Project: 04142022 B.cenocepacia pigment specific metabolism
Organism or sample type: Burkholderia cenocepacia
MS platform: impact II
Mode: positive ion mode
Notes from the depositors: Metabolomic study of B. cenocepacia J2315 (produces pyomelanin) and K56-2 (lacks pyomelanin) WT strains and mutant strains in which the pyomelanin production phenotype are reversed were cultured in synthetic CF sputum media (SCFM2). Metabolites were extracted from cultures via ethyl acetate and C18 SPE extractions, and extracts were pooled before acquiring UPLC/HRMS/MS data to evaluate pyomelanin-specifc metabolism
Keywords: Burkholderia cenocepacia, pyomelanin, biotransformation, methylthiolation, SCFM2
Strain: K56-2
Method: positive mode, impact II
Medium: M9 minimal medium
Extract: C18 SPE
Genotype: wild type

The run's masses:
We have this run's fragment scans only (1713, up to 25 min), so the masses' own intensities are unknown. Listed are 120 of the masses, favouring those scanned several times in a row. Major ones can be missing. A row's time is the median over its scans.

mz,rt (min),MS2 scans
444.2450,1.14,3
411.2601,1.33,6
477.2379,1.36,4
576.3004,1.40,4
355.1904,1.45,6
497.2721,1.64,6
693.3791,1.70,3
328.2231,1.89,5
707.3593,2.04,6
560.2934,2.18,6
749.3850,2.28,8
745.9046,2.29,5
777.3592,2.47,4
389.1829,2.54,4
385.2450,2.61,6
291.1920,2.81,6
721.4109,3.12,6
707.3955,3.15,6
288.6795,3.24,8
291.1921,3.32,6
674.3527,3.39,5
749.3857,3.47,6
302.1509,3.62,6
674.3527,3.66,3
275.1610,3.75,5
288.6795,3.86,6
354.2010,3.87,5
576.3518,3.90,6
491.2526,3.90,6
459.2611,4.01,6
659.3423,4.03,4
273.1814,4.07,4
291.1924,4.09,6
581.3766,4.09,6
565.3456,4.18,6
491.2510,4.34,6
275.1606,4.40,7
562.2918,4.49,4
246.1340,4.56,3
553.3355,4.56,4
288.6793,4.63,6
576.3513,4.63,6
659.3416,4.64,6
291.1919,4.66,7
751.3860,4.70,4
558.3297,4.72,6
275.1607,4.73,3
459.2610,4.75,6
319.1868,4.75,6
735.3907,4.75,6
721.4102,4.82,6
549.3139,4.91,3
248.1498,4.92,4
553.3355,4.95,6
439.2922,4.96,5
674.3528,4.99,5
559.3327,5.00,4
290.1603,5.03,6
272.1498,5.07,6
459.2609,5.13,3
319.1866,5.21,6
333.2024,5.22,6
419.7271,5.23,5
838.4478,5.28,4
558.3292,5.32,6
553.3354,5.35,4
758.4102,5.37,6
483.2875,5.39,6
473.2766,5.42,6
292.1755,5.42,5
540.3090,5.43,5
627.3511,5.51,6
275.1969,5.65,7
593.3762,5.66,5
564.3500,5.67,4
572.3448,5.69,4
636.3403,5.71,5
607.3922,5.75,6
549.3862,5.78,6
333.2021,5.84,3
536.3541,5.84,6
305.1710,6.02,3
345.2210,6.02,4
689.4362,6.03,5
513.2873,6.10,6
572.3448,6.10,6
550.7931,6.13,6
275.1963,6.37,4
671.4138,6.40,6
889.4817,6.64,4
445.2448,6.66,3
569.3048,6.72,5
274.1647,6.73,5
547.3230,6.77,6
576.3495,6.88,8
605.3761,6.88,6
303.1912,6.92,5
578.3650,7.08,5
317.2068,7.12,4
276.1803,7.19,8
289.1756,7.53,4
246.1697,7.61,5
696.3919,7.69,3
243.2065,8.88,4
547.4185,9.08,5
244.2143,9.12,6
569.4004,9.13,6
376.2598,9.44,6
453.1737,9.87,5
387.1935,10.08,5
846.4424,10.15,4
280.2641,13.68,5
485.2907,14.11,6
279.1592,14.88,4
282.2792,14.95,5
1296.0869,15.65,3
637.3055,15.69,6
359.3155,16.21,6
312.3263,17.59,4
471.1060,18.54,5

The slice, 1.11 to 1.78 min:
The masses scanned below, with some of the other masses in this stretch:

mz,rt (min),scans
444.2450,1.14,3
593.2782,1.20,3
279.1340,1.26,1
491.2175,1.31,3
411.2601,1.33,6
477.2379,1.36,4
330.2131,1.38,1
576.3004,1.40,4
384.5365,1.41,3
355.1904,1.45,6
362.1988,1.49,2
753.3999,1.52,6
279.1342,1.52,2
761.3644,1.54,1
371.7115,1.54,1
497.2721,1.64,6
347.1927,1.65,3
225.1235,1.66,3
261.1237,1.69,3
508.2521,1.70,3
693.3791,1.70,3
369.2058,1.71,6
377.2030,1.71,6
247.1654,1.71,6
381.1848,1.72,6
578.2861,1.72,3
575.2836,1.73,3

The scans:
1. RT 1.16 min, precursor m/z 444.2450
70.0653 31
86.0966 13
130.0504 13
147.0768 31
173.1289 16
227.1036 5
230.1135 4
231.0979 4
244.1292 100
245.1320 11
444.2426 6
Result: Likely formula C19H33N5O7 ([M+H]+, ion C19H34N5O7+). Confidence 0.97.
Ranked candidates for C19H33N5O7 [M+H]+:
  CCC(C)C(NC(=O)C(N)CO)C(=O)N1CCCC1C(=O)NC(CCC(N)=O)C(=O)O (in silico) 0.13
  CC(C)CC(NC(=O)C(N)CO)C(=O)N1CCCC1C(=O)NC(CCC(N)=O)C(=O)O (in silico) 0.06
  none of these 0.81

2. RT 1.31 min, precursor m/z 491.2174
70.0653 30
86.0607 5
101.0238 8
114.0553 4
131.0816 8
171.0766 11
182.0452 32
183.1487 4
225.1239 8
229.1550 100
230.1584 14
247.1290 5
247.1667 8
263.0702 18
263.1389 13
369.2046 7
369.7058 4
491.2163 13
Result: Assigned product ions: 263.1389 C14H19N2O3+, 229.1550 C11H21N2O3+, 182.0452 C8H8NO4+, 70.0653 C4H8N+. Likely formula C20H34N4O8S ([M+H]+, ion C20H35N4O8S+). Confidence 0.95. Class: Polypeptides.

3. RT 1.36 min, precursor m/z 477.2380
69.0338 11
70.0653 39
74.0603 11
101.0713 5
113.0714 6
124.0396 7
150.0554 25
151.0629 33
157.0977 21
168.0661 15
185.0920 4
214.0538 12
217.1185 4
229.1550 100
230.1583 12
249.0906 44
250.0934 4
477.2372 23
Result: Fragment formulas: 229.1550 C11H21N2O3+, 157.0977 C7H13N2O2+, 150.0554 C8H8NO2+, 70.0653 C4H8N+. The ion is C20H37N4O7S+. Confidence 0.97. Class: Polypeptides.

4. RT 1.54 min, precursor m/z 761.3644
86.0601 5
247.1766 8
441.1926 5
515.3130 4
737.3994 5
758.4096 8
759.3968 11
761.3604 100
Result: Ion formula probably C29H54N8NaO14+. This ion alone may not settle the call.

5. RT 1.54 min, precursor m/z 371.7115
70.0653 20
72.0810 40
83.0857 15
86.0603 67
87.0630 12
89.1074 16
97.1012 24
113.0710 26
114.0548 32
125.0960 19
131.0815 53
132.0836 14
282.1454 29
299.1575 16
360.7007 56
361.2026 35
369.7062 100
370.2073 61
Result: By mass alone: 114.0548 C5H8NO2+, 113.0710 C5H9N2O+, 97.1012 C7H13+, 86.0603 C4H8NO+, 72.0810 C4H10N+.

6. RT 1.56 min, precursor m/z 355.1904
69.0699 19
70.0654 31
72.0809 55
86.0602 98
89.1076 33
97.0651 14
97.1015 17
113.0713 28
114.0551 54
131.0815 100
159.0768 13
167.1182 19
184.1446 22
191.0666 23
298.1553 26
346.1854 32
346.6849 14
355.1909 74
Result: By mass alone: 114.0551 C5H8NO2+, 89.1076 C4H13N2+, 86.0602 C4H8NO+, 72.0809 C4H10N+, 70.0654 C4H8N+. Possible markers: 70.0654 (proline immonium).

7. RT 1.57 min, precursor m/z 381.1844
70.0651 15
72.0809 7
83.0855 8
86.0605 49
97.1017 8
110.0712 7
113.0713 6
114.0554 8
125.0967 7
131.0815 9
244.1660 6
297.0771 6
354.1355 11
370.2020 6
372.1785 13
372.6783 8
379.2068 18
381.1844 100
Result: By mass alone: 114.0554 C5H8NO2+, 97.1017 C7H13+, 86.0605 C4H8NO+, 83.0855 C6H11+, 70.0651 C4H8N+. Possible markers: 70.0651 (proline immonium).

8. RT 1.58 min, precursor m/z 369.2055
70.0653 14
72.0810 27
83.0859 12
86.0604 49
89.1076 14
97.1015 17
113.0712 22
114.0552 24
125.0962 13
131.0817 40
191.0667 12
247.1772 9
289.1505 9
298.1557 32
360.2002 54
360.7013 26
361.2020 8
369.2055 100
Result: By mass alone: 114.0552 C5H8NO2+, 113.0712 C5H9N2O+, 97.1015 C7H13+, 86.0604 C4H8NO+, 72.0810 C4H10N+.

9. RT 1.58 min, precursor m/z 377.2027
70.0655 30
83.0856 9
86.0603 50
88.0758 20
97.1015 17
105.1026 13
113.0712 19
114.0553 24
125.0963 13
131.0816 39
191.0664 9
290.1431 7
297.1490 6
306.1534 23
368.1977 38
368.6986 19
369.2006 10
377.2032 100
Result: By mass alone: 114.0553 C5H8NO2+, 113.0712 C5H9N2O+, 88.0758 C4H10NO+, 86.0603 C4H8NO+, 70.0655 C4H8N+. Possible markers: 70.0655 (proline immonium).

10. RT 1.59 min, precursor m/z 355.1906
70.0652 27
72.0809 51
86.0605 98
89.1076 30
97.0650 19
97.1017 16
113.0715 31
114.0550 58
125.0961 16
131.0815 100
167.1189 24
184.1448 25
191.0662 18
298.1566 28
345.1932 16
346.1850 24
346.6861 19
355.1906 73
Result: By mass alone: 114.0550 C5H8NO2+, 113.0715 C5H9N2O+, 89.1076 C4H13N2+, 86.0605 C4H8NO+, 72.0809 C4H10N+.

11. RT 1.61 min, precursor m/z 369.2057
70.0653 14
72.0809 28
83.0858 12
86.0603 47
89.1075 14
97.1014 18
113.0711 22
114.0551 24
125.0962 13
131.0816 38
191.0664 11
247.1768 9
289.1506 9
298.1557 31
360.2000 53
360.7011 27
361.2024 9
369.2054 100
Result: By mass alone: 114.0551 C5H8NO2+, 113.0711 C5H9N2O+, 97.1014 C7H13+, 86.0603 C4H8NO+, 72.0809 C4H10N+.

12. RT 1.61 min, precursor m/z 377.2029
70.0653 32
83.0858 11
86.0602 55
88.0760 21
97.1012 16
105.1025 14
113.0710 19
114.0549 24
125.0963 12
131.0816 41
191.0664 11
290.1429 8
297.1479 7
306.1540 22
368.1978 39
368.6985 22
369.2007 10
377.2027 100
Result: By mass alone: 114.0549 C5H8NO2+, 113.0710 C5H9N2O+, 88.0760 C4H10NO+, 86.0602 C4H8NO+, 70.0653 C4H8N+. Possible markers: 70.0653 (proline immonium).

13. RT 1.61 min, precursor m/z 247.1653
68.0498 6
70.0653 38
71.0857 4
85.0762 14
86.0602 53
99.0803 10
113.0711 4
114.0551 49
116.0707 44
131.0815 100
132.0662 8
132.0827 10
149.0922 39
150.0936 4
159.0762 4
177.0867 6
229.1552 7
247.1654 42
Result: Likely formula C11H22N2O4 ([M+H]+, ion C11H23N2O4+). Confidence 1.00. Class: Carboxylic acids and derivatives.
Ranked candidates for C11H22N2O4 [M+H]+:
  2-amino-5-[hexanoyl(hydroxy)amino]pentanoic acid, CCCCCC(=O)N(O)CCCC(N)C(=O)O 0.19
  none of these 0.81

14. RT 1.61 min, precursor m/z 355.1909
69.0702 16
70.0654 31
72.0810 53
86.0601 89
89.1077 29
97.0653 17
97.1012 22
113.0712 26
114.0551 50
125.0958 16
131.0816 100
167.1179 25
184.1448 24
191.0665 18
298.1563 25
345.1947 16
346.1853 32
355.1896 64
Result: By mass alone: 114.0551 C5H8NO2+, 89.1077 C4H13N2+, 86.0601 C4H8NO+, 72.0810 C4H10N+, 70.0654 C4H8N+. Possible markers: 70.0654 (proline immonium).

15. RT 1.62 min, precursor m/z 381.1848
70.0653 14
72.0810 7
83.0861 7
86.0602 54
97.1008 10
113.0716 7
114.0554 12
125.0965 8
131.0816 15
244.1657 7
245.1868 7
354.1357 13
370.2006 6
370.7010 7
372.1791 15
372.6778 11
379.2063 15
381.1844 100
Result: By mass alone: 114.0554 C5H8NO2+, 97.1008 C7H13+, 86.0602 C4H8NO+, 83.0861 C6H11+, 70.0653 C4H8N+. Possible markers: 70.0653 (proline immonium).

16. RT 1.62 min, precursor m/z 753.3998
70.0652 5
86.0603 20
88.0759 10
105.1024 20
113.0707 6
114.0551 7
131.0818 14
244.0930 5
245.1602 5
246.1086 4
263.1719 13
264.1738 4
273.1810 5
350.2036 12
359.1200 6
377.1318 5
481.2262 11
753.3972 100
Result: By mass alone: 114.0551 C5H8NO2+, 113.0707 C5H9N2O+, 105.1024 C4H13N2O+, 88.0759 C4H10NO+, 86.0603 C4H8NO+.

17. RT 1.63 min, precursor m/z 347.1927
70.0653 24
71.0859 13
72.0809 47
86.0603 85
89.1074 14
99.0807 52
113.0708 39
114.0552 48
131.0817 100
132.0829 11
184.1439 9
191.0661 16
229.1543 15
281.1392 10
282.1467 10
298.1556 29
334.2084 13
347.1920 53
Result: By mass alone: 114.0552 C5H8NO2+, 113.0708 C5H9N2O+, 86.0603 C4H8NO+, 72.0809 C4H10N+, 70.0653 C4H8N+. Possible markers: 70.0653 (proline immonium).

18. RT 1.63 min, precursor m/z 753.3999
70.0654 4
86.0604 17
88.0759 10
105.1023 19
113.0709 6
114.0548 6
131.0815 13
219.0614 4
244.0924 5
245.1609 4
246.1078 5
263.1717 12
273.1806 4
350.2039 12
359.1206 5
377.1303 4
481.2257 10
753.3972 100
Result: By mass alone: 114.0548 C5H8NO2+, 113.0709 C5H9N2O+, 105.1023 C4H13N2O+, 88.0759 C4H10NO+, 86.0604 C4H8NO+.

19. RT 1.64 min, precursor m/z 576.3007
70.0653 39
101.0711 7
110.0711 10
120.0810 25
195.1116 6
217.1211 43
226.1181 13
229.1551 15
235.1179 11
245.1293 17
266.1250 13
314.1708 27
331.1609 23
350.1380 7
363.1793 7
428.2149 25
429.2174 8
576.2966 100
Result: By mass alone: 120.0810 C8H10N+, 101.0711 C4H9N2O+, 70.0653 C4H8N+. Possible markers: 120.0810 (phenylalanine immonium), 70.0653 (proline immonium).

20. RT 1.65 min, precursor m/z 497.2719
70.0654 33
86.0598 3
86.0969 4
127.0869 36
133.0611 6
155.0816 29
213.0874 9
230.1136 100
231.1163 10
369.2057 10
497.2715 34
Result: Tentatively CCC(C)C(NC(=O)C1CCCN1C(=O)CN)C(=O)N1CCCC1C(=O)NC(CC(N)=O)C(=O)O or a related isomer (C22H36N6O7, [M+H]+). Confidence 0.52. Class: Polypeptides.

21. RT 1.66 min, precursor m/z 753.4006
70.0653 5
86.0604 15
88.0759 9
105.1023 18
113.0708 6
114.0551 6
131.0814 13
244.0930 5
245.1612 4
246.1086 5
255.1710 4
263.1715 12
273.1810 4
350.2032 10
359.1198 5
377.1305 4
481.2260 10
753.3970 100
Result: By mass alone: 114.0551 C5H8NO2+, 113.0708 C5H9N2O+, 105.1023 C4H13N2O+, 88.0759 C4H10NO+, 86.0604 C4H8NO+.

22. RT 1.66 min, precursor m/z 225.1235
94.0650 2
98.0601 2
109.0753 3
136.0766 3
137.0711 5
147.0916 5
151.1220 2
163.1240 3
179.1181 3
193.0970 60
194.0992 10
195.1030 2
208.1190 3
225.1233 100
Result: Likely formula C11H16N2O3 ([M+H]+, ion C11H17N2O3+). Confidence 0.93.

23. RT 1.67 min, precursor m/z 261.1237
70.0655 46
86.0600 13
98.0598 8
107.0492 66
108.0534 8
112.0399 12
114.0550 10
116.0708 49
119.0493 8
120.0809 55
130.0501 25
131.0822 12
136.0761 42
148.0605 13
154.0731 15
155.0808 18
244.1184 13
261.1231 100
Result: Assigned ions: 120.0809 C8H10N+, 107.0492 C7H7O+. [M+H]+ of C14H16N2O3: cyclo(tyrosyl-prolyl), O=C1NC(Cc2ccc(O)cc2)C(=O)N2CCCC12, or an isomer much like it. Confidence 0.93. Class: Carboxylic acids and derivatives.
Ranked candidates for C14H16N2O3 [M+H]+:
  cyclo(tyrosyl-prolyl), O=C1NC(Cc2ccc(O)cc2)C(=O)N2CCCC12 0.49
  O=C1NC2CCCN(C2=O)C1Cc1ccc(O)cc1 0.04
  none of these 0.47

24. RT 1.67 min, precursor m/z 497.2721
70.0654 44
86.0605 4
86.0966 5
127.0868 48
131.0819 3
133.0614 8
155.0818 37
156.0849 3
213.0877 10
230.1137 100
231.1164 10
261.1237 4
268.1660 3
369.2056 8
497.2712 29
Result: Peaks explained: 230.1137 C9H16N3O4+, 127.0868 C6H11N2O+. Tentatively CCC(C)C(NC(=O)C1CCCN1C(=O)CN)C(=O)N1CCCC1C(=O)NC(CC(N)=O)C(=O)O or a related isomer (C22H36N6O7, [M+H]+). Confidence 0.52. Class: Polypeptides.

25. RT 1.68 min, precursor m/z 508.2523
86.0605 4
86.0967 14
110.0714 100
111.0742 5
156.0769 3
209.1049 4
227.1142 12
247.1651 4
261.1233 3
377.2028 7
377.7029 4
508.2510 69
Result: Likely formula C22H33N7O7 ([M+H]+, ion C22H34N7O7+). This scan alone may not settle the call. Confidence 0.86.
Ranked candidates for C22H33N7O7 [M+H]+:
  CCC(C)C(NC(=O)CNC(=O)C1CCC(=O)N1)C(=O)NC(Cc1cnc[nH]1)C(=O)NC(C)C(=O)O (in silico) 0.17
  none of these 0.83

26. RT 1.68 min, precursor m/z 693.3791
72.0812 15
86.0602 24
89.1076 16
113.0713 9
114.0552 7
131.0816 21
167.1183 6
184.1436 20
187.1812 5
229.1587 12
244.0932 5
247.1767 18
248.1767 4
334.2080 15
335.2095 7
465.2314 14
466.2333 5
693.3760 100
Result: Fragments: 131.0816 C5H11N2O2+, 86.0602 C4H8NO+. Ion formula probably C28H53N8O12+. Confidence 0.74.

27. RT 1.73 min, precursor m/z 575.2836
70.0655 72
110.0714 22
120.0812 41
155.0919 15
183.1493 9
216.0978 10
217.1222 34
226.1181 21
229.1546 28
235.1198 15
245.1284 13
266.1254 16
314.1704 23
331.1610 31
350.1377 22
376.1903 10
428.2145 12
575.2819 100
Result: Likely formula C27H38N6O8 ([M+H]+, ion C27H39N6O8+). Confidence 0.91. Class: Polypeptides.
Ranked candidates for C27H38N6O8 [M+H]+:
  NC(=O)CCC(NC(=O)C1CCCN1C(=O)C1CCCN1C(=O)C(N)Cc1ccccc1)C(=O)NC(CO)C(=O)O 0.58
  none of these 0.42

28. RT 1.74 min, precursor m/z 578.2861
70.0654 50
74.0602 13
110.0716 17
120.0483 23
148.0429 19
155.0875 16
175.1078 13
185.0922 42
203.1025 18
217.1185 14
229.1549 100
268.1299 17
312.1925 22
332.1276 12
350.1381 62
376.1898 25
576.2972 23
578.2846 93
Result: Likely formula C24H43N5O9S ([M+H]+, ion C24H44N5O9S+). Confidence 0.97. Class: Polypeptides.

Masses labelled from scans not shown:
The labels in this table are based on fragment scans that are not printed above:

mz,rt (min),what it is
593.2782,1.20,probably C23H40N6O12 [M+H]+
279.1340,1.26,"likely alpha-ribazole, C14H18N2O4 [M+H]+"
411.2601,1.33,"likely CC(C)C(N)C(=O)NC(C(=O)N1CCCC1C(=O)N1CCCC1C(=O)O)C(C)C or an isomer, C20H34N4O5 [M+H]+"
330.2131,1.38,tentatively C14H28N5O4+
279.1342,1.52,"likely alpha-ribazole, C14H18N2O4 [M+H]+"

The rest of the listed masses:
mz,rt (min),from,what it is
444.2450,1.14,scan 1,probably C19H33N5O7 [M+H]+
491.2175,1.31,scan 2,probably C20H34N4O8S [M+H]+
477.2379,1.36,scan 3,C20H37N4O7S+
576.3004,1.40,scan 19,unknown
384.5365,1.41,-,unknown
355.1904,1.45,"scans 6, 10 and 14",unknown
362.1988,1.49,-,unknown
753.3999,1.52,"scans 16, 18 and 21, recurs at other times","unknown (perhaps background, or a peak's tail)"
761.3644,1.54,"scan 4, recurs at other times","tentatively C29H54N8NaO14+ (perhaps background, or a peak's tail)"
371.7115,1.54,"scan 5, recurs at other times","unknown (perhaps background, or a peak's tail)"
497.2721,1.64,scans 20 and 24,"tentatively CCC(C)C(NC(=O)C1CCCN1C(=O)CN)C(=O)N1CCCC1C(=O)NC(CC(N)=O)C(=O)O or an isomer, C22H36N6O7 [M+H]+"
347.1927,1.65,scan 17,unknown
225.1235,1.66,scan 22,probably C11H16N2O3 [M+H]+
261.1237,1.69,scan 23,"cyclo(tyrosyl-prolyl) or an isomer, C14H16N2O3 [M+H]+"
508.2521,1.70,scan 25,probably C22H33N7O7 [M+H]+
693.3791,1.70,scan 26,tentatively C28H53N8O12+
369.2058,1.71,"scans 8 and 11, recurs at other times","unknown (perhaps background, or a peak's tail)"
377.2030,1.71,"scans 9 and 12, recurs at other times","unknown (perhaps background, or a peak's tail)"
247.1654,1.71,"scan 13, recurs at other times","probably C11H22N2O4 [M+H]+ (perhaps background, or a peak's tail)"
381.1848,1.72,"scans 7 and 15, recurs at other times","unknown (perhaps background, or a peak's tail)"
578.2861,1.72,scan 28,probably C24H43N5O9S [M+H]+
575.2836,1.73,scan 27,probably C27H38N6O8 [M+H]+